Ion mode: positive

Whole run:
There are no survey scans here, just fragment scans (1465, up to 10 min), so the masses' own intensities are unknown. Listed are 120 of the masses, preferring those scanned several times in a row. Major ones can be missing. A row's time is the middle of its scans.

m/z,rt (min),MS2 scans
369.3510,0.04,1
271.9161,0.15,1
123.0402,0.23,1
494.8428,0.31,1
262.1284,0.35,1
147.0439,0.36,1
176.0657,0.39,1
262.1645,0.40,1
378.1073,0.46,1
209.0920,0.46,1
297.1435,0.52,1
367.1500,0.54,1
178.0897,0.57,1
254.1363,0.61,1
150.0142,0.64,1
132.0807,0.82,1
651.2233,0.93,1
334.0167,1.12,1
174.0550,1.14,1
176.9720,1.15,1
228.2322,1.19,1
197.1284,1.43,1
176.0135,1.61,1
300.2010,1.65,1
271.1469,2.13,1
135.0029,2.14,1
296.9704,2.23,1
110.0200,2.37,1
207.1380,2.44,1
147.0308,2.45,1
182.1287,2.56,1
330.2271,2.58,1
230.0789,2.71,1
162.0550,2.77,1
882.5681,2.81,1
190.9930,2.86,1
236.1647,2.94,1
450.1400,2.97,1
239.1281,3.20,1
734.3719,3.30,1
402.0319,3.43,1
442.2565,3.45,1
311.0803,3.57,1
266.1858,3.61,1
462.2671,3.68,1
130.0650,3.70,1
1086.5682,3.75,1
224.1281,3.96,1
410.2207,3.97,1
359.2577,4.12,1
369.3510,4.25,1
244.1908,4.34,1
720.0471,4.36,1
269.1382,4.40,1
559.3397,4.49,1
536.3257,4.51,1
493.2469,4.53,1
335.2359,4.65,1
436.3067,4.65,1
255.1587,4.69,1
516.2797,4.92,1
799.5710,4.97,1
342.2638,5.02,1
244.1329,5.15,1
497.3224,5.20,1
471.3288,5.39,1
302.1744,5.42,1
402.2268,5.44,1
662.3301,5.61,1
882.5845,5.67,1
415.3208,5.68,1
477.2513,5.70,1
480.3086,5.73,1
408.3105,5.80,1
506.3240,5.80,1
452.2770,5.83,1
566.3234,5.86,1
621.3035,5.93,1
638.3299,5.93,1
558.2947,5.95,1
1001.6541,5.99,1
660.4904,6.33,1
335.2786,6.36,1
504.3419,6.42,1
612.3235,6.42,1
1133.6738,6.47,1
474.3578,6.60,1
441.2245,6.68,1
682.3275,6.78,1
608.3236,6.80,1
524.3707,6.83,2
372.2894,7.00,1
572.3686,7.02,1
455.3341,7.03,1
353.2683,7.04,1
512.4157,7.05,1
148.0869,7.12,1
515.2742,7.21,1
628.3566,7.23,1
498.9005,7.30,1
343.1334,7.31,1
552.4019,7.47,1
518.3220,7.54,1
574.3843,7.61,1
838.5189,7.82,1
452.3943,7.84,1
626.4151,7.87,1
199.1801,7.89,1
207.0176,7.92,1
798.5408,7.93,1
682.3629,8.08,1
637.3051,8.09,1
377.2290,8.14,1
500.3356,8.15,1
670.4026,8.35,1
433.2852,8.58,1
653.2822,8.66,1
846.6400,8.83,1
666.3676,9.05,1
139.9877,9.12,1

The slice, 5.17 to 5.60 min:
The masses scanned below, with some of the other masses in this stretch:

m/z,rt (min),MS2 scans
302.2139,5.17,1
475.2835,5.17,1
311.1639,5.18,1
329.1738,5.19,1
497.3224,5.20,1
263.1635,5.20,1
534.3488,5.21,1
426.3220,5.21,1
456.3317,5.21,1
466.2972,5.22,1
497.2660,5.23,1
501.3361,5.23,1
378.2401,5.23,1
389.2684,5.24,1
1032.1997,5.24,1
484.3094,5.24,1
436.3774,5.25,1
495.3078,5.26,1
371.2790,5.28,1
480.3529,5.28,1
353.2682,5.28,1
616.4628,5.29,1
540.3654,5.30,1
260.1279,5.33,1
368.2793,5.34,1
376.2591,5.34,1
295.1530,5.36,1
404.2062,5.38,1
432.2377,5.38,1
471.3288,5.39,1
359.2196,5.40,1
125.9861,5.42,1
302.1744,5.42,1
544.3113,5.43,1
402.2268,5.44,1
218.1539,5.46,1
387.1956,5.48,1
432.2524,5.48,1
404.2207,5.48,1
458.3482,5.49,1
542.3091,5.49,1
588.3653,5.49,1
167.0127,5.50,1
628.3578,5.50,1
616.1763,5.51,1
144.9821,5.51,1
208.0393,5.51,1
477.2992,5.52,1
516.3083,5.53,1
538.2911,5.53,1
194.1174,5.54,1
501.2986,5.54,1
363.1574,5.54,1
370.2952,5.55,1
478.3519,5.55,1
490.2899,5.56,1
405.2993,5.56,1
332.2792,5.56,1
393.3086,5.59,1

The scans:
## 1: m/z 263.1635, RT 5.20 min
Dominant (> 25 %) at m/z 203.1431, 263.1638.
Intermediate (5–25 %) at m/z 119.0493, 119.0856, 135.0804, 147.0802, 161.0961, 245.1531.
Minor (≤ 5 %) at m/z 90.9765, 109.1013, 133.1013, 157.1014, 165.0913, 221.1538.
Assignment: The ion is C16H23O3+.
Annotated peaks: 109.1013: C8H13+; 119.0493: C8H7O+; 119.0856: C9H11+; 133.1013: C10H13+; 135.0804: C9H11O+; 147.0802: C10H11O+; 157.1014: C12H13+; 161.0961: C11H13O+; 165.0913: C10H13O2+; 203.1431: C14H19O+; 221.1538: C14H21O2+; 245.1531: C16H21O2+; 263.1638: precursor

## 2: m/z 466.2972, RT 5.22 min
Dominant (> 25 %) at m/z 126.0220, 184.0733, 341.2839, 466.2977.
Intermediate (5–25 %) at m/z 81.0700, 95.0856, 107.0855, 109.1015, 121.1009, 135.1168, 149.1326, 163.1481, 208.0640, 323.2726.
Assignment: Level 4: C26H44NO4S+.
Annotated peaks: 81.0700: C6H9+; 95.0856: C7H11+; 107.0855: C8H11+; 109.1015: C8H13+; 121.1009: C9H13+; 126.0220: C2H8NO3S+; 135.1168: C10H15+; 149.1326: C11H17+; 163.1481: C12H19+; 208.0640: C7H14NO4S+; 323.2726: C24H35+; 341.2839: C24H37O+; 466.2977: precursor

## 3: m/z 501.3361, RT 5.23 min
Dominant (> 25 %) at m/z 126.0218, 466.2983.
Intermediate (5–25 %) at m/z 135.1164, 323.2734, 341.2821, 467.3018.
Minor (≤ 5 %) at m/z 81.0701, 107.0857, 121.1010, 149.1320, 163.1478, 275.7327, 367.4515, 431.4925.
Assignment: Likely Taurolithocholic acid, CC(CCC(=O)NCCS(=O)(=O)O)C1CCC2C3CCC4CC(O)CCC4(C)C3CCC12C (C26H45NO5S, [M+NH4]+). Class: Steroids and steroid derivatives.
Chance of each structure for C26H45NO5S [M+NH4]+: Taurolithocholic acid, CC(CCC(=O)NCCS(=O)(=O)O)C1CCC2C3CCC4CC(O)CCC4(C)C3CCC12C: 73%; something else: 27%
Annotated peaks: 81.0701: C6H9+; 107.0857: C8H11+; 121.1010: C9H13+; 126.0218: C2H8NO3S+; 135.1164: C10H15+; 323.2734: C24H35+; 466.2983: C26H44NO4S+

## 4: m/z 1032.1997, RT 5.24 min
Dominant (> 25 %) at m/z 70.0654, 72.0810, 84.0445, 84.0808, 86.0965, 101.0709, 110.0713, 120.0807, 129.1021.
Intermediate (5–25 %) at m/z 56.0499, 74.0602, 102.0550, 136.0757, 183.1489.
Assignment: Small ions: 136.0757 C8H10NO+, 129.1021 C6H13N2O+, 120.0807 C8H10N+, 110.0713 C5H8N3+, 102.0550 C4H8NO2+, 101.0709 C4H9N2O+, 86.0965 C5H12N+, 84.0808 C5H10N+, 84.0445 C4H6NO+, 74.0602 C3H8NO+, 72.0810 C4H10N+, 70.0654 C4H8N+, 56.0499 C3H6N+. Often a marker: 120.0807 (phenylalanine immonium), 110.0713 (histidine immonium), 86.0965 (leucine or isoleucine immonium); isomers are possible.

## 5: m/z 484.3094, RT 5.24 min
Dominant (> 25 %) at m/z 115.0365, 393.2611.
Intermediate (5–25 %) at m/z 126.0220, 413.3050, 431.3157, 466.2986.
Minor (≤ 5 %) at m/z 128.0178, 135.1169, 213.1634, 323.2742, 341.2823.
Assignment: Ion formula probably C26H46NO5S+.

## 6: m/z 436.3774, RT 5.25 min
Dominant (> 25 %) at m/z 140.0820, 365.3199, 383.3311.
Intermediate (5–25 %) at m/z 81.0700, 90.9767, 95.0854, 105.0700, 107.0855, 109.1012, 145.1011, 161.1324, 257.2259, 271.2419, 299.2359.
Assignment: The ion is C27H50NO3+.
Annotated peaks: 81.0700: C6H9+; 95.0854: C7H11+; 105.0700: C8H9+; 107.0855: C8H11+; 109.1012: C8H13+; 145.1011: C11H13+; 161.1324: C12H17+; 365.3199: C27H41+; 383.3311: C27H43O+

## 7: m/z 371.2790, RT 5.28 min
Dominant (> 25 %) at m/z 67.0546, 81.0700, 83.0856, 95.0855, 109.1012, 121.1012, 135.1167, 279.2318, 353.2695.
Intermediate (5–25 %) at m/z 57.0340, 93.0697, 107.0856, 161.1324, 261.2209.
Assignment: The ion is C21H39O5+.
Annotated peaks: 57.0340: C3H5O+; 67.0546: C5H7+; 81.0700: C6H9+; 83.0856: C6H11+; 93.0697: C7H9+; 95.0855: C7H11+; 107.0856: C8H11+; 109.1012: C8H13+; 121.1012: C9H13+; 135.1167: C10H15+; 161.1324: C12H17+; 261.2209: C18H29O+; 279.2318: C18H31O2+; 353.2695: C21H37O4+

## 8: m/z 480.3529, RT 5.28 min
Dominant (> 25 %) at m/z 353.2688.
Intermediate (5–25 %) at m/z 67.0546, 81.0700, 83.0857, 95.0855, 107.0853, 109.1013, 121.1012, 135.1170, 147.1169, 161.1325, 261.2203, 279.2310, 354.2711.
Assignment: Ion C24H50NO8+, likely [M+NH4]+ of C24H46O8; structure open. This ion alone may not settle the call.
Annotated peaks: 67.0546: C5H7+; 81.0700: C6H9+; 83.0857: C6H11+; 95.0855: C7H11+; 107.0853: C8H11+; 109.1013: C8H13+; 121.1012: C9H13+; 135.1170: C10H15+; 147.1169: C11H15+; 161.1325: C12H17+; 353.2688: C21H37O4+

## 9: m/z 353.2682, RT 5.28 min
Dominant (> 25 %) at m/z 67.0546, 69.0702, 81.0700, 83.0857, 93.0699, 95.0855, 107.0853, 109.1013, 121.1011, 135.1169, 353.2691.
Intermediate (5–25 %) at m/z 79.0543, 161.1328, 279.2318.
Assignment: The ion is C21H37O4+.
Annotated peaks: 67.0546: C5H7+; 69.0702: C5H9+; 79.0543: C6H7+; 81.0700: C6H9+; 83.0857: C6H11+; 93.0699: C7H9+; 95.0855: C7H11+; 107.0853: C8H11+; 109.1013: C8H13+; 121.1011: C9H13+; 135.1169: C10H15+; 161.1328: C12H17+; 279.2318: C18H31O2+; 353.2691: precursor

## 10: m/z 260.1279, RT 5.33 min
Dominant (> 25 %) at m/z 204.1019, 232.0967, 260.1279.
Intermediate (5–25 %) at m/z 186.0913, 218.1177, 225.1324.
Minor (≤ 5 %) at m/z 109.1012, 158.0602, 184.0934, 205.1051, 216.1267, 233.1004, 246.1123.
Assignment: Ion C15H18NO3+, likely [M+H]+ of C15H17NO3; structure open.
Annotated peaks: 186.0913: C12H12NO+; 204.1019: C12H14NO2+; 218.1177: C13H16NO2+; 232.0967: C13H14NO3+; 260.1279: precursor

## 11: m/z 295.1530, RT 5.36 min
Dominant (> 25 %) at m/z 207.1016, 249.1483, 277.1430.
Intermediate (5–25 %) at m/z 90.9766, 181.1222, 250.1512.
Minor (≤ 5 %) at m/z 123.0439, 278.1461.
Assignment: Ion formula probably C16H23O5+.
Annotated peaks: 181.1222: C11H17O2+; 207.1016: C12H15O3+; 249.1483: C15H21O3+; 277.1430: C16H21O4+

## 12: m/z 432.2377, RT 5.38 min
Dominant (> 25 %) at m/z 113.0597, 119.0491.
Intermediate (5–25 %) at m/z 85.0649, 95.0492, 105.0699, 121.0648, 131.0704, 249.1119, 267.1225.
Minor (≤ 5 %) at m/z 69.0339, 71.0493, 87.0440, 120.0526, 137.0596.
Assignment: Ion formula probably C24H34NO6+.
Annotated peaks: 85.0649: C5H9O+; 95.0492: C6H7O+; 105.0699: C8H9+; 113.0597: C6H9O2+; 119.0491: C8H7O+; 121.0648: C8H9O+; 131.0704: C6H11O3+; 137.0596: C8H9O2+; 249.1119: C14H17O4+; 267.1225: C14H19O5+

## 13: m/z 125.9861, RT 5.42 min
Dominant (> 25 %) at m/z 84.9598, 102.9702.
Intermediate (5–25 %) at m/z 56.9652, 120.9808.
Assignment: Probably not a sample metabolite as such: calcium adduct ion, CaC3H4NO2+.

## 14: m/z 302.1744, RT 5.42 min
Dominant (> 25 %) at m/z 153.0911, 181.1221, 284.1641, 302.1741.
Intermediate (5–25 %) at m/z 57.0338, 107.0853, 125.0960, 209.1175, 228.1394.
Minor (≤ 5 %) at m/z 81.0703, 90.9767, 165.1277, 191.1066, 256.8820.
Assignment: The ion is C18H24NO3+. A better scan would help confirm this.
Annotated peaks: 57.0338: C3H5O+; 107.0853: C8H11+; 125.0960: C8H13O+; 153.0911: C9H13O2+; 181.1221: C11H17O2+; 209.1175: C12H17O3+; 284.1641: C18H22NO2+; 302.1741: precursor

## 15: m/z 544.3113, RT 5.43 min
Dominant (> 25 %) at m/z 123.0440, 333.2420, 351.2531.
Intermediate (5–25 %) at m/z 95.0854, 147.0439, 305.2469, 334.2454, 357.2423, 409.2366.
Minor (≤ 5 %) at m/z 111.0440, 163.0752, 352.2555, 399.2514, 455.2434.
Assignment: Ion C27H46NO10+, likely [M+NH4]+ of C27H42O10; structure open.
Chance of each structure for C27H42O10 [M+NH4]+: O=C(O)CCCCCCCCCCCCCCc1cc(O)cc(OC2OC(C(=O)O)C(O)C(O)C2O)c1 (in silico): 15%; something else: 85%
Annotated peaks: 95.0854: C7H11+; 111.0440: C6H7O2+; 123.0440: C7H7O2+; 147.0439: C9H7O2+; 305.2469: C20H33O2+; 333.2420: C21H33O3+; 351.2531: C21H35O4+; 409.2366: C26H33O4+; 455.2434: C27H35O6+

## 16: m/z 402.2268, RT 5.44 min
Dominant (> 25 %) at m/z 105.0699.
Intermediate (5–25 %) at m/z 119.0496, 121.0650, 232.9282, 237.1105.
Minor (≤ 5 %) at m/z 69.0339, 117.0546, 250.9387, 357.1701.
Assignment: Ion formula probably C23H32NO5+.
Annotated peaks: 105.0699: C8H9+; 117.0546: C5H9O3+; 119.0496: C8H7O+; 121.0650: C8H9O+; 357.1701: C21H25O5+

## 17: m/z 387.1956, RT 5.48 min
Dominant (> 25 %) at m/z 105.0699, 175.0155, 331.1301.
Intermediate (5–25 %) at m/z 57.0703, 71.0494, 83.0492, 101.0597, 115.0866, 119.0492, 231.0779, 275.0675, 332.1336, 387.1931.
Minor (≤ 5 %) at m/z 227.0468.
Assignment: Small ions: 115.0866 C5H11N2O+, 105.0699 C8H9+, 101.0597 C5H9O2+, 83.0492 C5H7O+, 71.0494 C4H7O+, 57.0703 C4H9+.

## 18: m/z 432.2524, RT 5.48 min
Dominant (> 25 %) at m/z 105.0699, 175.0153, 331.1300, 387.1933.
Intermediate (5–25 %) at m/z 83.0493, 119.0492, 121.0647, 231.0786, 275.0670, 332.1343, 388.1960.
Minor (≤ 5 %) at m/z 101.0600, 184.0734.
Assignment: Small ions: 121.0647 C8H9O+, 105.0699 C8H9+, 83.0493 C5H7O+.

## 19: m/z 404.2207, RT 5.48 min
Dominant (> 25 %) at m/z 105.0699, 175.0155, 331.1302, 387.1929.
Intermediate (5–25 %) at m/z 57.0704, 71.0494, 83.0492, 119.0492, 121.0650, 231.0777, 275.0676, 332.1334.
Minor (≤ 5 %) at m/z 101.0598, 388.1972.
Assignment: Likely metal adduct ion.

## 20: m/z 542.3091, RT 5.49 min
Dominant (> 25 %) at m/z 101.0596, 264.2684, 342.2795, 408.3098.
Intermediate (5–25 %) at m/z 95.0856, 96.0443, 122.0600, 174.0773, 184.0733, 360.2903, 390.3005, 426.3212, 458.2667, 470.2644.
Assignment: Ion formula probably C24H49NO10P+.
Annotated peaks: 95.0856: C7H11+; 96.0443: C5H6NO+; 101.0596: C5H9O2+; 122.0600: C7H8NO+; 184.0733: C5H15NO4P+; 264.2684: C18H34N+; 342.2795: C23H36NO+; 360.2903: C23H38NO2+; 458.2667: C23H41NO6P+

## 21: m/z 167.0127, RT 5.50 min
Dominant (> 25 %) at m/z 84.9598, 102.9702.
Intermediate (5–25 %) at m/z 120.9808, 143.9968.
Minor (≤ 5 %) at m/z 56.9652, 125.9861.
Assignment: Likely inorganic or metal-containing ion.

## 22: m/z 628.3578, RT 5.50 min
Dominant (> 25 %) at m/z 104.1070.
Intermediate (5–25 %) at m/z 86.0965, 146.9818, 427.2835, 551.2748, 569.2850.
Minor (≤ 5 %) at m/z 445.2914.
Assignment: A weak lead: PC 22:2;O, C30H56NO9P, [M+Na]+.
Annotated peaks: 86.0965: C5H12N+; 104.1070: C5H14NO+; 146.9818: C2H5NaO4P+; 569.2850: C27H47NaO9P+

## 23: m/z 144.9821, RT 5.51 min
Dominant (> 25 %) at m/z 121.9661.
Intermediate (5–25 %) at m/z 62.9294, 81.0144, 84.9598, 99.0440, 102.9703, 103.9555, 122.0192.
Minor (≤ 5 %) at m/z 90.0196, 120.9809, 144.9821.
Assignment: Likely inorganic or metal-containing ion.

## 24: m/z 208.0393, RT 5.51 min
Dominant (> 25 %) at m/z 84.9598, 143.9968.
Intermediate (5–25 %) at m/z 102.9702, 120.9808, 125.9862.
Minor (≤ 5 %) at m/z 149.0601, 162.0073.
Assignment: Probably not a sample metabolite as such: calcium adduct ion, CaC7H10N3O2+.

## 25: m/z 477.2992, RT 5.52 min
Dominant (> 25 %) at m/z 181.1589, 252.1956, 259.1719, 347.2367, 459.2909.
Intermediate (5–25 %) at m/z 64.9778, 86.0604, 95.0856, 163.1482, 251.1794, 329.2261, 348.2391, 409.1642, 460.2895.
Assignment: Small ions: 163.1482 C12H19+, 95.0856 C7H11+, 86.0604 C4H8NO+. Formula candidates: C23H45N2O6S+, score 0.25.

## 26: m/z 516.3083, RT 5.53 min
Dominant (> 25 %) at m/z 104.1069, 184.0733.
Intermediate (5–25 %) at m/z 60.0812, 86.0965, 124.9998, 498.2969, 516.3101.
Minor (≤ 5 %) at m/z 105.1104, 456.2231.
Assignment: Lipid: LPC 18:4 (C26H46NO7P, [M+H]+).
Annotated peaks: 60.0812: C3H10N+; 86.0965: C5H12N+; 104.1069: C5H14NO+; 124.9998: C2H6O4P+; 184.0733: C5H15NO4P+; 498.2969: C26H45NO6P+; 516.3101: precursor

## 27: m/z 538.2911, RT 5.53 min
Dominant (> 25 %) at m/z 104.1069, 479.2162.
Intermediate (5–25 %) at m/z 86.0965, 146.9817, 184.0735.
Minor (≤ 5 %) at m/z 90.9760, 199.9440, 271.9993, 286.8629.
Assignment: Comes out with scan 26, and together they fit one molecule, C26H46NO7P, as [M+H]+ there and [M+Na]+ here. So this ion is probably C26H46NNaO7P+.
Annotated peaks: 86.0965: C5H12N+; 104.1069: C5H14NO+; 146.9817: C2H5NaO4P+; 479.2162: C23H37NaO7P+

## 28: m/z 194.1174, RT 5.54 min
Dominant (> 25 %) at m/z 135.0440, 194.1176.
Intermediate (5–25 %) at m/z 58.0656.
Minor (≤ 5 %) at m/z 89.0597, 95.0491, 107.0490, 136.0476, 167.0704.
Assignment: Tentatively (4-carboxyphenyl)methyl-trimethylazanium, C[N+](C)(C)Cc1ccc(C(=O)O)cc1 (C11H16NO2, [M]+).
Chance of each structure for C11H16NO2 [M]+: (4-carboxyphenyl)methyl-trimethylazanium, C[N+](C)(C)Cc1ccc(C(=O)O)cc1: 57%; (3-carboxyphenyl)methyl-trimethylazanium, C[N+](C)(C)Cc1cccc(C(=O)O)c1: 6%; something else: 37%
Annotated peaks: 58.0656: C3H8N+; 95.0491: C6H7O+; 107.0490: C7H7O+; 135.0440: C8H7O2+; 194.1176: precursor

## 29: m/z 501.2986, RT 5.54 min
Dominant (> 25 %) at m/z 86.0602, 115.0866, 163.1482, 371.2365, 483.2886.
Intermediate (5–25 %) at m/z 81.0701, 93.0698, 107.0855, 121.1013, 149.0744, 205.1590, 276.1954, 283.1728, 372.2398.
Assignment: Ion formula probably C25H45N2O6S+.
Chance of each structure for C25H44N2O6S [M+H]+: CCCCCC=CCC=CCC(O)CC(=O)SCCNC(=O)CCNC(=O)C(O)C(C)(C)CO (in silico): 11%; something else: 89%
Annotated peaks: 81.0701: C6H9+; 86.0602: C4H8NO+; 93.0698: C7H9+; 107.0855: C8H11+; 115.0866: C5H11N2O+; 121.1013: C9H13+; 149.0744: C5H13N2OS+; 163.1482: C12H19+; 205.1590: C14H21O+; 276.1954: C17H26NO2+; 283.1728: C16H27O2S+; 371.2365: C19H35N2O3S+; 483.2886: C25H43N2O5S+

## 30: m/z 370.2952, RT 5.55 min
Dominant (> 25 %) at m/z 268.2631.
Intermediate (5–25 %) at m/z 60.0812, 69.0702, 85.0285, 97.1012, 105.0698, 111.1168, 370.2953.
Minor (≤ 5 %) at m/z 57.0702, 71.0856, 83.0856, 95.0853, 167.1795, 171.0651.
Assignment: The ion is C21H40NO4+. Class: Fatty Acyls.
Annotated peaks: 60.0812: C3H10N+; 69.0702: C5H9+; 83.0856: C6H11+; 85.0285: C4H5O2+; 97.1012: C7H13+; 105.0698: C8H9+; 111.1168: C8H15+; 167.1795: C12H23+; 268.2631: C17H34NO+; 370.2953: precursor

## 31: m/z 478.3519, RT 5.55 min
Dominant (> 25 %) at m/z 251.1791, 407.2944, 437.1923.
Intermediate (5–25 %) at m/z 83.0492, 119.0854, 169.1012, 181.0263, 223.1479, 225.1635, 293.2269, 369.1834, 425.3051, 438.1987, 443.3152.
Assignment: Ion formula probably C28H48NO5+. Class: Steroids and steroid derivatives.
Annotated peaks: 83.0492: C5H7O+; 119.0854: C9H11+; 169.1012: C13H13+; 223.1479: C17H19+; 225.1635: C17H21+; 251.1791: C19H23+; 407.2944: C28H39O2+; 425.3051: C28H41O3+; 443.3152: C28H43O4+

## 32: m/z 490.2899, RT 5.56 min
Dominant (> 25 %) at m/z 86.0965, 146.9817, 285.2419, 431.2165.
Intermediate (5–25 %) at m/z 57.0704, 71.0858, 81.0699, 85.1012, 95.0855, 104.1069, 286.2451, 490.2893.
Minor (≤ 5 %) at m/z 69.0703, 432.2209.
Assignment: A weak lead: LPC 14:0, C22H46NO7P, [M+Na]+.
Annotated peaks: 57.0704: C4H9+; 71.0858: C5H11+; 81.0699: C6H9+; 85.1012: C6H13+; 86.0965: C5H12N+; 95.0855: C7H11+; 104.1069: C5H14NO+; 146.9817: C2H5NaO4P+; 285.2419: C17H33O3+; 431.2165: C19H37NaO7P+; 490.2893: precursor

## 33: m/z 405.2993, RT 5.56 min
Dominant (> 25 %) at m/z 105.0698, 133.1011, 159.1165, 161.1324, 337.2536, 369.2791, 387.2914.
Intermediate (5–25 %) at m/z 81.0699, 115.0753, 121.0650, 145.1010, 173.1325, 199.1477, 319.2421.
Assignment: [M+H]+ of C25H40O4; a weak lead is COC(=O)CCC(C)C1CCC2C3CC(=O)C4CC(O)CCC4(C)C3CCC12C or something close to it. Class: Steroids and steroid derivatives.
Annotated peaks: 81.0699: C6H9+; 105.0698: C8H9+; 115.0753: C6H11O2+; 121.0650: C8H9O+; 133.1011: C10H13+; 145.1010: C11H13+; 159.1165: C12H15+; 161.1324: C12H17+; 173.1325: C13H17+; 199.1477: C15H19+; 319.2421: C24H31+; 337.2536: C24H33O+; 369.2791: C25H37O2+

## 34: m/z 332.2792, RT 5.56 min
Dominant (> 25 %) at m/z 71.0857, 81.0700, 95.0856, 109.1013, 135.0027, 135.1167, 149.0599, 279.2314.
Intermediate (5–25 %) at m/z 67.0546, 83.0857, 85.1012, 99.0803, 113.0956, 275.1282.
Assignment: Ion C18H38NO4+, likely [M+NH4]+ of C18H34O4; structure open.
Annotated peaks: 67.0546: C5H7+; 71.0857: C5H11+; 81.0700: C6H9+; 83.0857: C6H11+; 85.1012: C6H13+; 95.0856: C7H11+; 99.0803: C6H11O+; 109.1013: C8H13+; 113.0956: C7H13O+; 135.1167: C10H15+; 279.2314: C18H31O2+

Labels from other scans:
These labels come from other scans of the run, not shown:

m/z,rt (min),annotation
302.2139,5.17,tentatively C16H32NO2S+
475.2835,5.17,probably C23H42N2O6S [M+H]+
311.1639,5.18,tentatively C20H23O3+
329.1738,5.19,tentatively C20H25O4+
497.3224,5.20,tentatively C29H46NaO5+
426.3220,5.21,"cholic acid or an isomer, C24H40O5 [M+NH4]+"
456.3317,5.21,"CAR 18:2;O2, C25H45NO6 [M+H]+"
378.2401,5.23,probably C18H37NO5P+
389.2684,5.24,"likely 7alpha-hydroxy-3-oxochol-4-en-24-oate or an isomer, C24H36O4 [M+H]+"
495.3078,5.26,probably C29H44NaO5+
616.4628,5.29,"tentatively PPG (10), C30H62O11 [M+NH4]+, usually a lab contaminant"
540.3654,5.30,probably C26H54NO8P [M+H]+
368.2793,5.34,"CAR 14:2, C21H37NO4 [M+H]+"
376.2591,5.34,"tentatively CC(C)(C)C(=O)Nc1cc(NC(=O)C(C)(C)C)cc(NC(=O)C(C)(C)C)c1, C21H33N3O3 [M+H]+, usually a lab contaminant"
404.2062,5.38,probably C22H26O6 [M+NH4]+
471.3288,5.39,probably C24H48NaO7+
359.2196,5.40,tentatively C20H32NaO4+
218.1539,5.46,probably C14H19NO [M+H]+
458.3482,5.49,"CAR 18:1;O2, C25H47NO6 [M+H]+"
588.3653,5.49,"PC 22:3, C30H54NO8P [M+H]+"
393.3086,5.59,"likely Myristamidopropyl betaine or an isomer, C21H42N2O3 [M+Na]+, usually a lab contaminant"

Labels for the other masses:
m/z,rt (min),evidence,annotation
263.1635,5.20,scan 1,C16H23O3+
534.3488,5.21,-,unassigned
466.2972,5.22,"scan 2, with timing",probably [M+H-H2O]+ of the molecule that gives 501.3361 (likely Taurolithocholic acid)
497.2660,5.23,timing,probably [M+Na]+ of the molecule that gives 475.2835 (C23H42N2O6S)
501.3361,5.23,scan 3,"likely Taurolithocholic acid, C26H45NO5S [M+NH4]+"
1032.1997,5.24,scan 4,unassigned
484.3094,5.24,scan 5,tentatively C26H46NO5S+
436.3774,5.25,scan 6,C27H50NO3+
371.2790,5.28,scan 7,C21H39O5+
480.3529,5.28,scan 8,probably C24H46O8 [M+NH4]+
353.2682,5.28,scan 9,C21H37O4+
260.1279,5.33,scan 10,probably C15H17NO3 [M+H]+
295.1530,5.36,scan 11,tentatively C16H23O5+
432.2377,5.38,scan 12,tentatively C24H34NO6+
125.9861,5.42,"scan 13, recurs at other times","probably a calcium adduct ion (perhaps background, or a peak's tail)"
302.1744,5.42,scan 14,probably C18H24NO3+
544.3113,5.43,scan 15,probably C27H42O10 [M+NH4]+
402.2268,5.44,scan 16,tentatively C23H32NO5+
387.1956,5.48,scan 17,unassigned
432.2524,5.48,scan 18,unassigned
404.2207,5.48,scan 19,probably a metal adduct ion
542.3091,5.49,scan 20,tentatively C24H49NO10P+
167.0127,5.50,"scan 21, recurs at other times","probably an inorganic or metal-containing ion (perhaps background, or a peak's tail)"
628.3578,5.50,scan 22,"tentatively PC 22:2;O, C30H56NO9P [M+Na]+"
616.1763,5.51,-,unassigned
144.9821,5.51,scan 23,probably an inorganic or metal-containing ion
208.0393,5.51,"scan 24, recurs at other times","probably a calcium adduct ion (perhaps background, or a peak's tail)"
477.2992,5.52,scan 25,unassigned
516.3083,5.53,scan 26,"LPC 18:4, C26H46NO7P [M+H]+"
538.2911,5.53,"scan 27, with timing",probably [M+Na]+ of the molecule that gives 516.3083 (LPC 18:4)
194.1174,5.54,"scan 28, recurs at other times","tentatively (4-carboxyphenyl)methyl-trimethylazanium, C11H16NO2 [M]+, usually a lab contaminant (perhaps background, or a peak's tail)"
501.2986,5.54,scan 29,tentatively C25H45N2O6S+
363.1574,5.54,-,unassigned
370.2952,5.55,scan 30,C21H40NO4+
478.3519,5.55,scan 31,tentatively C28H48NO5+
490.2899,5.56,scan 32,"tentatively LPC 14:0, C22H46NO7P [M+Na]+"
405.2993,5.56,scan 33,"tentatively COC(=O)CCC(C)C1CCC2C3CC(=O)C4CC(O)CCC4(C)C3CCC12C or an isomer, C25H40O4 [M+H]+"
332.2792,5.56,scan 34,probably C18H34O4 [M+NH4]+

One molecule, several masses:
- At 5.17 min, 2 masses probably come from one molecule, C23H42N2O6S: 475.2835 [M+H]+ and 497.2660 [M+Na]+.
- At 5.23 min, 2 masses probably come from one molecule, likely Taurolithocholic acid (C26H45NO5S): 501.3361 [M+NH4]+ and 466.2972 [M+H-H2O]+.
- At 5.53 min, 2 masses probably come from one molecule, LPC 18:4 (C26H46NO7P): 516.3083 [M+H]+ and 538.2911 [M+Na]+.